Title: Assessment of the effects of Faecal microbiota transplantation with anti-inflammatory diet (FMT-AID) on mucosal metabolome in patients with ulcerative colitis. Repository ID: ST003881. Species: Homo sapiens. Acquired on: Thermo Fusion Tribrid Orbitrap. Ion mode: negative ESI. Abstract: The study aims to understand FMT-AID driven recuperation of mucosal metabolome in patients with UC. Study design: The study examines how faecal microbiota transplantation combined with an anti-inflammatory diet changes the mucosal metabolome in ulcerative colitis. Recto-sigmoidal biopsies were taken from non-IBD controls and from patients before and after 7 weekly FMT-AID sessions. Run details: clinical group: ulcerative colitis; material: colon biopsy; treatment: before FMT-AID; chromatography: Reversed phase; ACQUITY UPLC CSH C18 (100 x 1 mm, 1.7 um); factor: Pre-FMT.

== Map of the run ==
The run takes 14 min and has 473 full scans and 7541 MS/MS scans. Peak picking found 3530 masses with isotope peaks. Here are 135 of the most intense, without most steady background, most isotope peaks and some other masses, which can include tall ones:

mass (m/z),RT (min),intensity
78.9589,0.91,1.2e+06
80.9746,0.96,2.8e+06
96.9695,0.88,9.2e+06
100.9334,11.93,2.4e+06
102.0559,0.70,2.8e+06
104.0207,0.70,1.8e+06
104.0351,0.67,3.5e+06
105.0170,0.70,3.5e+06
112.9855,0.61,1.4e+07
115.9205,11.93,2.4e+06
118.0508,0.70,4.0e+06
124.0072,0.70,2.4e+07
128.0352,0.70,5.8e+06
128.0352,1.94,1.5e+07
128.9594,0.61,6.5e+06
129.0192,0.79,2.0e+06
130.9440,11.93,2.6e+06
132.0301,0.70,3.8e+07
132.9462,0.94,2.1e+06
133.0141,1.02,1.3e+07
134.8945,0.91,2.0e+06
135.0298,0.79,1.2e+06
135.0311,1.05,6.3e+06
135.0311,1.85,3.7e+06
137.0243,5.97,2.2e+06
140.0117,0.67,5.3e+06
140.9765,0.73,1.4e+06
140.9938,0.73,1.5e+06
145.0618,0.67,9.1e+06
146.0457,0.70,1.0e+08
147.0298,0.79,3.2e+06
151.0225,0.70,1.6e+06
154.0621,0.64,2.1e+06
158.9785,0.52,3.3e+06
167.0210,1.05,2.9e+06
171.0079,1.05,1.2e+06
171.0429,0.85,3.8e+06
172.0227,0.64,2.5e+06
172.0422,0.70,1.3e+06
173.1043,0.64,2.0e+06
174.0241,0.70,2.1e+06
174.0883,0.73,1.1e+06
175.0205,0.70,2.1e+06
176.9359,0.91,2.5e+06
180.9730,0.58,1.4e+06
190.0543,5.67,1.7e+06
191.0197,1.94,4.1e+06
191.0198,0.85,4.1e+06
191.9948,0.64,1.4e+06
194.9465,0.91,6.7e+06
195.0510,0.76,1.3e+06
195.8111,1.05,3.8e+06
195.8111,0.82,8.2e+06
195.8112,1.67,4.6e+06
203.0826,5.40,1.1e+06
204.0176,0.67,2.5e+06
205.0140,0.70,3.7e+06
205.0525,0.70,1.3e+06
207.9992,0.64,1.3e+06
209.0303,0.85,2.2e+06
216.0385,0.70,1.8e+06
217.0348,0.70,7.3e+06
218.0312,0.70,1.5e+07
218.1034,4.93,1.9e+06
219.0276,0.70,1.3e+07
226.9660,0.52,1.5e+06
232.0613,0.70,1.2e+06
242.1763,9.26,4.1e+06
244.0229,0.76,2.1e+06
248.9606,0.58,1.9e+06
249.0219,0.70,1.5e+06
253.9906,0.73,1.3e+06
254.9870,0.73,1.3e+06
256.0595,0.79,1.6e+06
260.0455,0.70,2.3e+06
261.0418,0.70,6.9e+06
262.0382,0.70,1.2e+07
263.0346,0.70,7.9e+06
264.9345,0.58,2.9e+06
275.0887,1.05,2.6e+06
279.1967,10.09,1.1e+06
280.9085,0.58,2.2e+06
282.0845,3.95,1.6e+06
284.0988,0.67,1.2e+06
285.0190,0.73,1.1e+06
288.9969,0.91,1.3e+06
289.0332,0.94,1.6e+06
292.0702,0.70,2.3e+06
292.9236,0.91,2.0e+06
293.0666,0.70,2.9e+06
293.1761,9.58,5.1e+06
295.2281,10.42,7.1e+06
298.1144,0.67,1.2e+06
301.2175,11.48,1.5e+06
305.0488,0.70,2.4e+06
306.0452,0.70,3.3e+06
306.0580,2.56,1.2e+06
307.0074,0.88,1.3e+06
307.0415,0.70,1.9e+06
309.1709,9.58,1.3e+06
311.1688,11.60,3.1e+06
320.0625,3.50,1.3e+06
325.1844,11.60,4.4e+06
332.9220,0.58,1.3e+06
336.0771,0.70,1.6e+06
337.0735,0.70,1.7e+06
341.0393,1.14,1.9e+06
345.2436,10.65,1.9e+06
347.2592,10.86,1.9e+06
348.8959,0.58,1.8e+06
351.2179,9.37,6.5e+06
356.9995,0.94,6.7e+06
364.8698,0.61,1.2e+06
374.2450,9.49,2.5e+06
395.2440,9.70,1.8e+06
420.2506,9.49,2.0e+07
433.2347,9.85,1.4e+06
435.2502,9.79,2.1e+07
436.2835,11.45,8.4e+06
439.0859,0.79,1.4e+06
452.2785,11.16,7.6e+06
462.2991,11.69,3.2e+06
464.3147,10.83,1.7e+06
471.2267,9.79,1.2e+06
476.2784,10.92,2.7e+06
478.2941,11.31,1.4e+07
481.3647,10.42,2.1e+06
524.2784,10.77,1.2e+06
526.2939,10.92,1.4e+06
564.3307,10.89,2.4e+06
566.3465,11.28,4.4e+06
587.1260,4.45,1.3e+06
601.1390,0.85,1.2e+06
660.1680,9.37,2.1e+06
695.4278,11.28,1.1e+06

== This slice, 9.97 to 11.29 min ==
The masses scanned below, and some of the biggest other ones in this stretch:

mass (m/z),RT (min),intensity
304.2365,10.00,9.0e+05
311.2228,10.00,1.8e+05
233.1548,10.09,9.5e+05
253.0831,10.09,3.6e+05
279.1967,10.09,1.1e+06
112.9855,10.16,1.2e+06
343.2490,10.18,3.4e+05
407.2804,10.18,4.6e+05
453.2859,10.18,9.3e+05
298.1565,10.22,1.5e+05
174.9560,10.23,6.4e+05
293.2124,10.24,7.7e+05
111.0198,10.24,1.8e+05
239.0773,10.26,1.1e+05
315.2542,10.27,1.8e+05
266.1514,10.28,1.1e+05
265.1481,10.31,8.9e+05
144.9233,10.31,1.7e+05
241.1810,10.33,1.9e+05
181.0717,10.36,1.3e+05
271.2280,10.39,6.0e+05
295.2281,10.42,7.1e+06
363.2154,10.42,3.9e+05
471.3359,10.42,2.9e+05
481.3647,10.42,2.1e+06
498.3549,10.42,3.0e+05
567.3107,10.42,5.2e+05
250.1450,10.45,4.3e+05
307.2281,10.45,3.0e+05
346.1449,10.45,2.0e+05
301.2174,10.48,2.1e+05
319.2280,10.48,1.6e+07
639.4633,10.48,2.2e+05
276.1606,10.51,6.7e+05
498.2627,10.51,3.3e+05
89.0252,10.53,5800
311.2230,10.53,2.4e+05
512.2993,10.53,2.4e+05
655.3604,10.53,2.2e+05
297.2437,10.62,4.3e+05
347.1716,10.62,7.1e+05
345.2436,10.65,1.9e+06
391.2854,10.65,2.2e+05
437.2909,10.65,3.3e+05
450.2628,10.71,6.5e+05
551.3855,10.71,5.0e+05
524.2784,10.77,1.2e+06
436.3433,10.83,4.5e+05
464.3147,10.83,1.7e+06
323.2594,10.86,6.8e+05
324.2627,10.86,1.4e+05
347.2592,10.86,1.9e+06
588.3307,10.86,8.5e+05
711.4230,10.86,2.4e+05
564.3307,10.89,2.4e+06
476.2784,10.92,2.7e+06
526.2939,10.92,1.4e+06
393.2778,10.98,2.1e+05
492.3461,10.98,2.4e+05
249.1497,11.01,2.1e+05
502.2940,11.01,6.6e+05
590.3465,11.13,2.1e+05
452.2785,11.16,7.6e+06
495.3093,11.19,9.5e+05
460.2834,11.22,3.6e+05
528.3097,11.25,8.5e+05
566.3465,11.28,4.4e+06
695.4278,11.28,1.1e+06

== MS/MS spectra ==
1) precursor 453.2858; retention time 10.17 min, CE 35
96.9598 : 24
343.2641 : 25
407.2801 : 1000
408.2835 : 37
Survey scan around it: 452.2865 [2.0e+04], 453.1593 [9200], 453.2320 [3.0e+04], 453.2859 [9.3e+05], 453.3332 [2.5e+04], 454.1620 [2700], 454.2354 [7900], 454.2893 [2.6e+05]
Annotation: cholic acid, C24H40O5, [M+HCOO]-, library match (level 2). SMILES CC12CCC(O)CC1CC(O)C1C2CC(O)C2(C)C(C(C)CCC(=O)O)CCC12 A positional isomer or stereoisomer could give the same spectrum. Belongs to Steroids and steroid derivatives.
Peak assignments: 343.2641 C23H35O2- (loss of C2H6O5); 407.2801 C24H39O5- (loss of CH2O2)

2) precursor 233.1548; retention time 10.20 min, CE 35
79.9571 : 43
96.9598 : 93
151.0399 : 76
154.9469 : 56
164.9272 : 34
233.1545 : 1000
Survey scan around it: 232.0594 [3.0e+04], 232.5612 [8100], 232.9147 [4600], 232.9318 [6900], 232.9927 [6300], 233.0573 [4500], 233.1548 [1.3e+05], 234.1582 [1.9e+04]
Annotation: Best ion formula, uncertain: C15H21O2-. A better scan would help confirm this.

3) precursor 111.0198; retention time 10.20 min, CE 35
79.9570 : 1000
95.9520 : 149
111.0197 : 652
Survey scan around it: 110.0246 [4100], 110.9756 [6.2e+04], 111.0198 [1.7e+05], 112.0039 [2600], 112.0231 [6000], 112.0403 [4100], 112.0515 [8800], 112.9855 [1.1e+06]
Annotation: Likely inorganic or metal-containing ion. A better scan would help confirm this.

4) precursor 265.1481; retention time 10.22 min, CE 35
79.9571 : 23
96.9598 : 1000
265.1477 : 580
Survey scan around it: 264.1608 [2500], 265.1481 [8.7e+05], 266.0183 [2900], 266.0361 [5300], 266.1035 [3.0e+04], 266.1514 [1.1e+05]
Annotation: Likely formula C12H26O4S ([M-H]-, ion C12H25O4S-). Class: Organic sulfuric acids and derivatives.
Peak assignments: 96.9598 HO4S- (loss of C12H24); 265.1477 precursor

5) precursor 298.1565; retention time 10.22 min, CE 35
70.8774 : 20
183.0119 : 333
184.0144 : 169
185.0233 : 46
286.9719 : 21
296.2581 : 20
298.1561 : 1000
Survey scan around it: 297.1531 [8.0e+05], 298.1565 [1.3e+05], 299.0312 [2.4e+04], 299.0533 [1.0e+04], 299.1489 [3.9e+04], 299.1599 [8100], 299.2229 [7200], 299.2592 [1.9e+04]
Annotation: Likely formula C16H26O3S ([M-H]-, ion C16H25O3S-). Class: Benzene and substituted derivatives. What was isolated is the M+1 isotope of that ion.

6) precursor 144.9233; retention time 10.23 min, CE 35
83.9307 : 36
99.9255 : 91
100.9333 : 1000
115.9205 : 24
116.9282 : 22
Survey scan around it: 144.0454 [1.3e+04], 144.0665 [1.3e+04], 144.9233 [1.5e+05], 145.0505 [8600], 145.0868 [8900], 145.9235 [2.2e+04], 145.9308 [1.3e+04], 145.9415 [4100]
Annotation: Likely inorganic or metal-containing ion.

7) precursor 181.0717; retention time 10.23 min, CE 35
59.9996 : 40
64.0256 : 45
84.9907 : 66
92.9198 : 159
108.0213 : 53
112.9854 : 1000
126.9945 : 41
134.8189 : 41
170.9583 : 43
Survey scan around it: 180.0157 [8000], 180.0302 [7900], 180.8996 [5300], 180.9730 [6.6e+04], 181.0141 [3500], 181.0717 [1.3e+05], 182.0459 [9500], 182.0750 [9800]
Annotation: Best ion formula, uncertain: C6H13O6-. A better scan would help confirm this. Some main peaks are unassigned, so the spectrum may be mixed.

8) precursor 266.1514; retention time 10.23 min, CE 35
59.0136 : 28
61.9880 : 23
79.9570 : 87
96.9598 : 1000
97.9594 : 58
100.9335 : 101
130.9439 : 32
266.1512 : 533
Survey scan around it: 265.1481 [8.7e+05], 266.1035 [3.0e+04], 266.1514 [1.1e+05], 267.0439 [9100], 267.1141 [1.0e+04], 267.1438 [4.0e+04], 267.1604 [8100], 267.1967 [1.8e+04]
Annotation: Likely formula C12H26O4S ([M-H]-, ion C12H25O4S-). Class: Organic sulfuric acids and derivatives. What was isolated is the M+1 isotope of that ion.

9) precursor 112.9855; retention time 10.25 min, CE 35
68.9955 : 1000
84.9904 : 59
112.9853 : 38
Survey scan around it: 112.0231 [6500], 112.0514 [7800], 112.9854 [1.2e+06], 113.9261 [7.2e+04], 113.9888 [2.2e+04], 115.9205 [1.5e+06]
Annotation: Tentatively Trifluoroacetic acid, O=C(O)C(F)(F)F (C2HF3O2, [M-H]-). Class: Carboxylic acids and derivatives.
Peak assignments: 68.9955 CF3- (loss of CO2); 84.9904 CF3O- (loss of CO); 112.9853 precursor
Possible structures for C2HF3O2 [M-H]- (probability): Trifluoroacetic acid, O=C(O)C(F)(F)F (0.60); none of these (0.40)

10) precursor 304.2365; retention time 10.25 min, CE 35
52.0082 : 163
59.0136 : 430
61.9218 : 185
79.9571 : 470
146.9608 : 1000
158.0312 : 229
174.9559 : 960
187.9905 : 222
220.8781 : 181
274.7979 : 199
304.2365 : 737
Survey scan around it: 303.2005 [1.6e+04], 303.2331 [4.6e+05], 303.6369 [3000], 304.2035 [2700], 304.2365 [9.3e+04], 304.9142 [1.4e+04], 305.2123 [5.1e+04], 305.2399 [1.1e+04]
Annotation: Best ion formula, uncertain: C20H31O2-. What was isolated is the M+1 isotope of that ion.

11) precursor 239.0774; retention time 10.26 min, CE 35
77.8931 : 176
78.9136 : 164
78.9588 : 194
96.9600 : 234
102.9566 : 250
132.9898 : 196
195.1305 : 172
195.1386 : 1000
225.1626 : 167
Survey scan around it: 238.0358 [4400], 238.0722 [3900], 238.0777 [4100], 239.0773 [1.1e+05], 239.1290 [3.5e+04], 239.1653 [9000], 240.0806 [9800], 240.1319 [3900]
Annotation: Best ion formula, uncertain: C8H15O8-. A better scan would help confirm this. Some main peaks are unassigned, so the spectrum may be mixed.

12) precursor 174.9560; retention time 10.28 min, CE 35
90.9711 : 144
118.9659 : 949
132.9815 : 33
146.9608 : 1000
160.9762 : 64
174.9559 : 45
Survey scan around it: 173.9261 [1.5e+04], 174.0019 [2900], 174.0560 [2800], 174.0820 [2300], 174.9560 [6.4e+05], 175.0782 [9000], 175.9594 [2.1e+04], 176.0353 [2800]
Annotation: Probably not a sample metabolite as such: calcium adduct ion, CaC3H3O6-.

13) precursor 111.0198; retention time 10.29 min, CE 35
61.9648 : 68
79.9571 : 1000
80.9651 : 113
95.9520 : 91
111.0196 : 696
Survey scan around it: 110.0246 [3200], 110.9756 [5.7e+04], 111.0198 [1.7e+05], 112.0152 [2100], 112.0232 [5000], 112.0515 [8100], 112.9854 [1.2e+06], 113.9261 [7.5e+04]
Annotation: Likely inorganic or metal-containing ion. A better scan would help confirm this.

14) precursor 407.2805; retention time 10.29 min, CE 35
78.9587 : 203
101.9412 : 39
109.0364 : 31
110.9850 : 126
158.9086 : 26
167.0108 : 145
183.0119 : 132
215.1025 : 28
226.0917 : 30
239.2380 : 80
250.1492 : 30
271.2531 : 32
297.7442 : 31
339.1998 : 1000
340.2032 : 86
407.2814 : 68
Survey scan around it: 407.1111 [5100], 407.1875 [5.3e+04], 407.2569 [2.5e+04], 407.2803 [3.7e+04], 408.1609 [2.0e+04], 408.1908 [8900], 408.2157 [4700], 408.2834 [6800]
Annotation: Appears at about the same time as scan 1, and the two masses fit one molecule, C24H40O5, as [M+HCOO]- there and [M-H]- here. That would make the ion C24H39O5-.

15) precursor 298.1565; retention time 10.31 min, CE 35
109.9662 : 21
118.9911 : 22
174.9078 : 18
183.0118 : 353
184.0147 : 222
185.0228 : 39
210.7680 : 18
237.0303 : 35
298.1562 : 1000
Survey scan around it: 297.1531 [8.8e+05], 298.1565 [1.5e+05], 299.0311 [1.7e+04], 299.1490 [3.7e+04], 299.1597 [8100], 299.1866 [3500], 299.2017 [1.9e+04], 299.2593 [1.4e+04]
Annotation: Likely formula C16H26O3S ([M-H]-, ion C16H25O3S-). Class: Benzene and substituted derivatives. What was isolated is the M+1 isotope of that ion.

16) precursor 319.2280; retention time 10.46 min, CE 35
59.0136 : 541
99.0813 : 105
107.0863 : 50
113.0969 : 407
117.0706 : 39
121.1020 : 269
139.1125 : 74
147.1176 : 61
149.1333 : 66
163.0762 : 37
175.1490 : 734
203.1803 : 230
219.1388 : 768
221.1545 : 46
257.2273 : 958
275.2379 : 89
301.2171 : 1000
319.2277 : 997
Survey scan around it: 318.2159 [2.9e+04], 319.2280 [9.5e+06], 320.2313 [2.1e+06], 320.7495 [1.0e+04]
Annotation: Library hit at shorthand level: FA 20:4;O | C20H32O3 | [M-H]-. Class: fatty acid.
Peak assignments: 59.0136 C2H3O2-; 99.0813 C6H11O-; 107.0863 C8H11-; 113.0969 C7H13O-; 117.0706 C9H9-; 121.1020 C9H13- (loss of C11H18O3); 139.1125 C9H15O- (loss of C11H16O2); 147.1176 C11H15- (loss of C9H16O3); 149.1333 C11H17- (loss of C9H14O3); 163.0762 C10H11O2- (loss of C10H20O); 175.1490 C13H19- (loss of C7H12O3); 203.1803 C15H23- (loss of C5H8O3); 219.1388 C14H19O2- (loss of C6H12O); 221.1545 C14H21O2- (loss of C6H10O); 257.2273 C19H29- (loss of CH2O3); 275.2379 C19H31O- (loss of CO2); 301.2171 C20H29O2- (loss of H2O); 319.2277 precursor

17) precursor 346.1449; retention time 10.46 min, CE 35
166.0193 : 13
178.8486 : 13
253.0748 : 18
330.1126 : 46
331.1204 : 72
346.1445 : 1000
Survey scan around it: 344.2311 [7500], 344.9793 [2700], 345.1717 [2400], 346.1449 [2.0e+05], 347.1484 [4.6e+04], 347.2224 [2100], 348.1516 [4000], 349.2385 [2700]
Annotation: The ion is C22H20NO3-.
Peak assignments: 253.0748 C15H11NO3-•; 330.1126 C21H16NO3- (loss of CH4); 331.1204 C21H17NO3-•; 346.1445 precursor

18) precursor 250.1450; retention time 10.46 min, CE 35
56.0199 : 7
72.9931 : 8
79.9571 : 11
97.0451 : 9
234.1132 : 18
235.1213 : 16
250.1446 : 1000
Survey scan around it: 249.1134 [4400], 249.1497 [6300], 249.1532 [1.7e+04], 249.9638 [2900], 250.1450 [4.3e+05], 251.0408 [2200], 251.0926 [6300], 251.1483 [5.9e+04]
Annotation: The ion is C14H20NO3-.
Peak assignments: 72.9931 C2HO3- (loss of C12H19N); 234.1132 C13H16NO3- (loss of CH4); 235.1213 C13H17NO3-•; 250.1446 precursor
Possible structures for C14H21NO3 [M-H]- (probability): 2,6-Di-tert-butyl-4-nitrophenol, CC(C)(C)c1cc([N+](=O)[O-])cc(C(C)(C)C)c1O (0.12); 2,4-di-tert-butyl-6-nitrophenol, CC(C)(C)c1cc([N+](=O)[O-])c(O)c(C(C)(C)C)c1 (0.04); none of these (0.84)

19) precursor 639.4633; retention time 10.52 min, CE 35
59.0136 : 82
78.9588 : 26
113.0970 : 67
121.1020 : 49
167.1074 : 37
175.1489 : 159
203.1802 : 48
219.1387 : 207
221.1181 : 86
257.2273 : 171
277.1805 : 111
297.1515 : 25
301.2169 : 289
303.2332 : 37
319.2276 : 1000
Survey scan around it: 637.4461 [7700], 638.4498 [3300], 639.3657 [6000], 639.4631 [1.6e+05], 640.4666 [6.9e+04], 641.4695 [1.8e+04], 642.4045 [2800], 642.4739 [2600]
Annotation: Elutes with scan 16, and together they fit one molecule, C20H32O3, as [M-H]- there and [2M-H]- here. That would make the ion C40H63O6-.
Peak assignments: 59.0136 C2H3O2-; 113.0970 C7H13O-; 121.1020 C9H13-; 175.1489 C13H19-; 203.1802 C15H23-; 219.1387 C14H19O2-; 221.1181 C13H17O3-; 257.2273 C19H29-; 277.1805 C17H25O3-; 301.2169 C20H29O2-; 319.2276 C20H31O3-

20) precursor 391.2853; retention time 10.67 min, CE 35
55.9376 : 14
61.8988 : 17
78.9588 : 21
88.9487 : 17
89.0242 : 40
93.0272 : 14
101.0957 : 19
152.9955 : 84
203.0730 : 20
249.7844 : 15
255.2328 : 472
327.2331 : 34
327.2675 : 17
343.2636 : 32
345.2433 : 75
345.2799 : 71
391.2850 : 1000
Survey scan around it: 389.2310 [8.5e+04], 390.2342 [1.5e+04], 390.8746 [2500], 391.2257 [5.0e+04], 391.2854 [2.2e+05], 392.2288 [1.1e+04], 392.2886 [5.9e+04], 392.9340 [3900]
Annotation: The ion is C24H39O4-. Class: Steroids and steroid derivatives.
Peak assignments: 89.0242 C3H5O3-; 255.2328 C16H31O2- (loss of C8H8O2); 327.2331 C22H31O2-; 343.2636 C23H35O2- (loss of CH4O2); 345.2433 C22H33O3- (loss of C2H6O); 345.2799 C23H37O2- (loss of CH2O2); 391.2850 precursor

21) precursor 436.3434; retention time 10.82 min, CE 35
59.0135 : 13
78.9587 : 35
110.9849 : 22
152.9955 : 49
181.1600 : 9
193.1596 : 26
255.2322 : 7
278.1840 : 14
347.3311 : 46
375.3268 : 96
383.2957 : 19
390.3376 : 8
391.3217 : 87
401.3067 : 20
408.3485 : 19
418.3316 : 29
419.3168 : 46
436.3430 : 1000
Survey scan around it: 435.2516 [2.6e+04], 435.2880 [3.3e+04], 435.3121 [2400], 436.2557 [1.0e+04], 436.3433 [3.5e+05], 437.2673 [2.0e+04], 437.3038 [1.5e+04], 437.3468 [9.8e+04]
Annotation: The ion is C26H46NO4-.
Peak assignments: 59.0135 C2H3O2-; 181.1600 C12H21O-; 193.1596 C13H21O-; 255.2322 C16H31O2- (loss of C10H15NO2); 347.3311 C24H43O- (loss of C2H3NO3); 375.3268 C25H43O2- (loss of CH3NO2); 383.2957 C26H39O2- (loss of 2 H2O + NH3); 390.3376 C25H44NO2- (loss of CH2O2); 391.3217 C25H43O3- (loss of CH3NO); 408.3485 C25H46NO3- (loss of CO); 418.3316 C26H44NO3- (loss of H2O); 419.3168 C26H43O4- (loss of NH3); 436.3430 precursor

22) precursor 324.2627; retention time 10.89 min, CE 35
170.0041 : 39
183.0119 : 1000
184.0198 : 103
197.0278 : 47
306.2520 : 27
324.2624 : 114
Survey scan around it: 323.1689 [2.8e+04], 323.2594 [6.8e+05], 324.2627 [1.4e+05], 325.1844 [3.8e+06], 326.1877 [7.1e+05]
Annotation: Best ion formula, uncertain: C20H35O3-. What was isolated is the M+1 isotope of that ion.

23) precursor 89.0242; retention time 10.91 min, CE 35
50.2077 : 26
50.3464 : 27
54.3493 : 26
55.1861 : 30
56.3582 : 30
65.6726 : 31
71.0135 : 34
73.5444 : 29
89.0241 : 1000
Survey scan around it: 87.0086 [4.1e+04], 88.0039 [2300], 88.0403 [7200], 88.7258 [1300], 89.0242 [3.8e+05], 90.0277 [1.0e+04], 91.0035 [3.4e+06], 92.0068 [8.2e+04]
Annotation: The ion is C3H5O3-. A better scan would help confirm this.

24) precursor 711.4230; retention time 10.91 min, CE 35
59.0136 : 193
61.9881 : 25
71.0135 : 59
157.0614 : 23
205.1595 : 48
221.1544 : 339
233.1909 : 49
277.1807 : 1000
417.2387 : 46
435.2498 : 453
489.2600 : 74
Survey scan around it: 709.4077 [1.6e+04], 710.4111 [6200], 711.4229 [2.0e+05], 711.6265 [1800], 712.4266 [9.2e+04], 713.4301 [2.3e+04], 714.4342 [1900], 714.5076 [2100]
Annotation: Likely formula C40H60N2O9 ([M-H]-, ion C40H59N2O9-). Class: Carboxylic acids and derivatives.
Peak assignments: 59.0136 C2H3O2-; 71.0135 C3H3O2-; 205.1595 C14H21O-; 221.1544 C14H21O2-; 233.1909 C16H25O-; 277.1807 C17H25O3-; 417.2387 C23H33N2O5-; 435.2498 C23H35N2O6-; 489.2600 C26H37N2O7-
Possible structures for C40H60N2O9 [M-H]- (probability): CC(C)(C)c1cc(CCC(=O)OCCNC(=O)C(=O)NCCOC(=O)CCc2cc(C(C)(C)C)c(O)c(C(C)(C)C)c2O)cc(C(C)(C)C)c1O (in silico) (0.13); CC(C)(C)c1cc(CCC(=O)OCCNC(=O)C(=O)NCCOC(=O)CCc2cc(C(C)(C)C)c(O)c(C(C)(C)CO)c2)cc(C(C)(C)C)c1O (in silico) (0.07); none of these (0.80)

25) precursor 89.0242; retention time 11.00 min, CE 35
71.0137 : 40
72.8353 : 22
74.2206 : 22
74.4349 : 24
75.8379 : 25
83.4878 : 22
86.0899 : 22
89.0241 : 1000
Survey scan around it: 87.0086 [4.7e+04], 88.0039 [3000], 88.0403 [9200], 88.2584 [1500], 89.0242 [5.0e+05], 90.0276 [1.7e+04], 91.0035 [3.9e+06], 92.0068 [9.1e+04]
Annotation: The ion is C3H5O3-. A better scan would help confirm this.

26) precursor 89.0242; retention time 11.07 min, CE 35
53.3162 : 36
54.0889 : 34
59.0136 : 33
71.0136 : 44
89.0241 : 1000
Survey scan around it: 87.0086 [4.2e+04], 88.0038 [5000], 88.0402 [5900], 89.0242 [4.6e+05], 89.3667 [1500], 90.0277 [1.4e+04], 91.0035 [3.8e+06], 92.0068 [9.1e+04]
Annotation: Tentatively Glyceraldehyde, O=CC(O)CO or a related isomer (C3H6O3, [M-H]-).
Peak assignments: 59.0136 C2H3O2- (loss of CH2O); 71.0136 C3H3O2- (loss of H2O); 89.0241 precursor

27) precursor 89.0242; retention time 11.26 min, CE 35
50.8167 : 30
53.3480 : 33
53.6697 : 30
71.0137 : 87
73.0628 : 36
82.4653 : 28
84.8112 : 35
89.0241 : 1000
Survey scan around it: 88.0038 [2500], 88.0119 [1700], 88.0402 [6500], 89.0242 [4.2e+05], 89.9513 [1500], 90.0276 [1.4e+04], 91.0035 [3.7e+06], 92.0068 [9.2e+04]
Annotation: Best ion formula, uncertain: C3H5O3-.

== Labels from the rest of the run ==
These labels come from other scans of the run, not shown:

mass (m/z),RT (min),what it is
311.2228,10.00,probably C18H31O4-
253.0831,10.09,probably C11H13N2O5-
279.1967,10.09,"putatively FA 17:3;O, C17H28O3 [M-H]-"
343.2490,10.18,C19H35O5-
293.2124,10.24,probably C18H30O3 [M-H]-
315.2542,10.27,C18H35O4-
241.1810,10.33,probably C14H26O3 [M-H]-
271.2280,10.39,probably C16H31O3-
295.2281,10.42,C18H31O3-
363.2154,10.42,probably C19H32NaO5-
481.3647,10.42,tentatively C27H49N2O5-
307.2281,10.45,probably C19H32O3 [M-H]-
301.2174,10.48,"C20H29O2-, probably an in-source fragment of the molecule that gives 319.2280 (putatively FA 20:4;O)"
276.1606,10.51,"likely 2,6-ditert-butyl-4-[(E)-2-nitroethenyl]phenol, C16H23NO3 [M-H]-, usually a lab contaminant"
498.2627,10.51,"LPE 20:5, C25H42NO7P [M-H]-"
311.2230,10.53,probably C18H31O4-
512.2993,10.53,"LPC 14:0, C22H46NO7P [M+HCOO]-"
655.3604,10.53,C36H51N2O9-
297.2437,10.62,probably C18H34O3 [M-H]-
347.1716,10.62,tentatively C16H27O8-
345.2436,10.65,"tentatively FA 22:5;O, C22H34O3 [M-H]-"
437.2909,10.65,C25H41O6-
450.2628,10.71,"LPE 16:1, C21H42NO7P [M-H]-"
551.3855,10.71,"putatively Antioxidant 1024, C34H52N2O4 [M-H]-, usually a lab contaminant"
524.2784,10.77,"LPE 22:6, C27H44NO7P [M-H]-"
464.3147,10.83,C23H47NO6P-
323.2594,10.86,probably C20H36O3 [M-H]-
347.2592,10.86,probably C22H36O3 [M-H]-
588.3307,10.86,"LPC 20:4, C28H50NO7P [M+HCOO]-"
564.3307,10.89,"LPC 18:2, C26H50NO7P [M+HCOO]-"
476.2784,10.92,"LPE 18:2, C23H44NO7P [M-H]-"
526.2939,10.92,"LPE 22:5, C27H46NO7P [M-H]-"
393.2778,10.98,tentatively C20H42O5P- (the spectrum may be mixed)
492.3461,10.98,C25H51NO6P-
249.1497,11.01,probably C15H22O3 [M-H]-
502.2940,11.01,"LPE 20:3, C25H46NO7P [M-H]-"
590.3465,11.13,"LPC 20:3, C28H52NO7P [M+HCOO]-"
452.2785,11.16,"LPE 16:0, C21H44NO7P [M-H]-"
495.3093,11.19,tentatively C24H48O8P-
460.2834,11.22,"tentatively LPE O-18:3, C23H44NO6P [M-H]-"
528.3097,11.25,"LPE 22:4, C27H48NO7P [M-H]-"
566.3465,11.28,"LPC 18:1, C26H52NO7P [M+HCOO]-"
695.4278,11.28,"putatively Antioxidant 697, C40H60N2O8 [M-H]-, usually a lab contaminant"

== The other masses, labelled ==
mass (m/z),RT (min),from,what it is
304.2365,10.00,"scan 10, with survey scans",probably an isotope peak of 303.2331
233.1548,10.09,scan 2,tentatively C15H21O2-
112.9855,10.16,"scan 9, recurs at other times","tentatively Trifluoroacetic acid, C2HF3O2 [M-H]-, usually a lab contaminant (perhaps background, or a peak's tail)"
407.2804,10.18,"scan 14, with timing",probably [M-H]- of the molecule that gives 453.2859 (putatively cholic acid)
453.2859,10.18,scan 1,"putatively cholic acid, C24H40O5 [M+HCOO]-"
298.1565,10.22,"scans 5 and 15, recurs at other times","perhaps an isotope peak of C16H25O3S- (perhaps background, or a peak's tail)"
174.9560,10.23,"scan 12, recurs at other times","probably a calcium adduct ion (perhaps background, or a peak's tail)"
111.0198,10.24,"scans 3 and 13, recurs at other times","probably an inorganic or metal-containing ion (perhaps background, or a peak's tail)"
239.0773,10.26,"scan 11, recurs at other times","tentatively C8H15O8- (the spectrum may be mixed) (perhaps background, or a peak's tail)"
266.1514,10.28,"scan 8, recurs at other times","perhaps an isotope peak of C12H25O4S- (perhaps background, or a peak's tail)"
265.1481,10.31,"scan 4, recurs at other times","probably C12H26O4S [M-H]- (perhaps background, or a peak's tail)"
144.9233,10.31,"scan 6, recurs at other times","probably an inorganic or metal-containing ion (perhaps background, or a peak's tail)"
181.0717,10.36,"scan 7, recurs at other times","tentatively C6H13O6- (the spectrum may be mixed) (perhaps background, or a peak's tail)"
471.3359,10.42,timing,probably [M+Cl]- of the molecule that gives 481.3647 (tentatively C26H48N2O3)
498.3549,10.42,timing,probably [M+NO3]- of the molecule that gives 481.3647 (tentatively C26H48N2O3)
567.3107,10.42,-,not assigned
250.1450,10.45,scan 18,C14H20NO3-
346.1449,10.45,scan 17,C22H20NO3-
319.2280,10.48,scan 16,"putatively FA 20:4;O, C20H32O3 [M-H]-"
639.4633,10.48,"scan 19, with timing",probably [2M-H]- of the molecule that gives 319.2280 (putatively FA 20:4;O)
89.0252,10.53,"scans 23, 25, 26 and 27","tentatively Glyceraldehyde or an isomer, C3H6O3 [M-H]-"
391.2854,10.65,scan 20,C24H39O4-
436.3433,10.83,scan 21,C26H46NO4-
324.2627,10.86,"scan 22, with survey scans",probably an isotope peak of 323.2594
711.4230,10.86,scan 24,probably C40H60N2O9 [M-H]-

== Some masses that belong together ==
- At 10.18 min, 2 masses probably come from one molecule, putatively cholic acid (C24H40O5): 453.2859 [M+HCOO]- and 407.2804 [M-H]-.
- At 10.42 min, 3 masses probably come from one molecule, C26H48N2O3: 481.3647 [M+HCOO]-, 471.3359 [M+Cl]- and 498.3549 [M+NO3]-.
- At 10.48 min, 3 masses probably come from one molecule, putatively FA 20:4;O (C20H32O3): 319.2280 [M-H]-, 639.4633 [2M-H]- and 301.2174 fragment.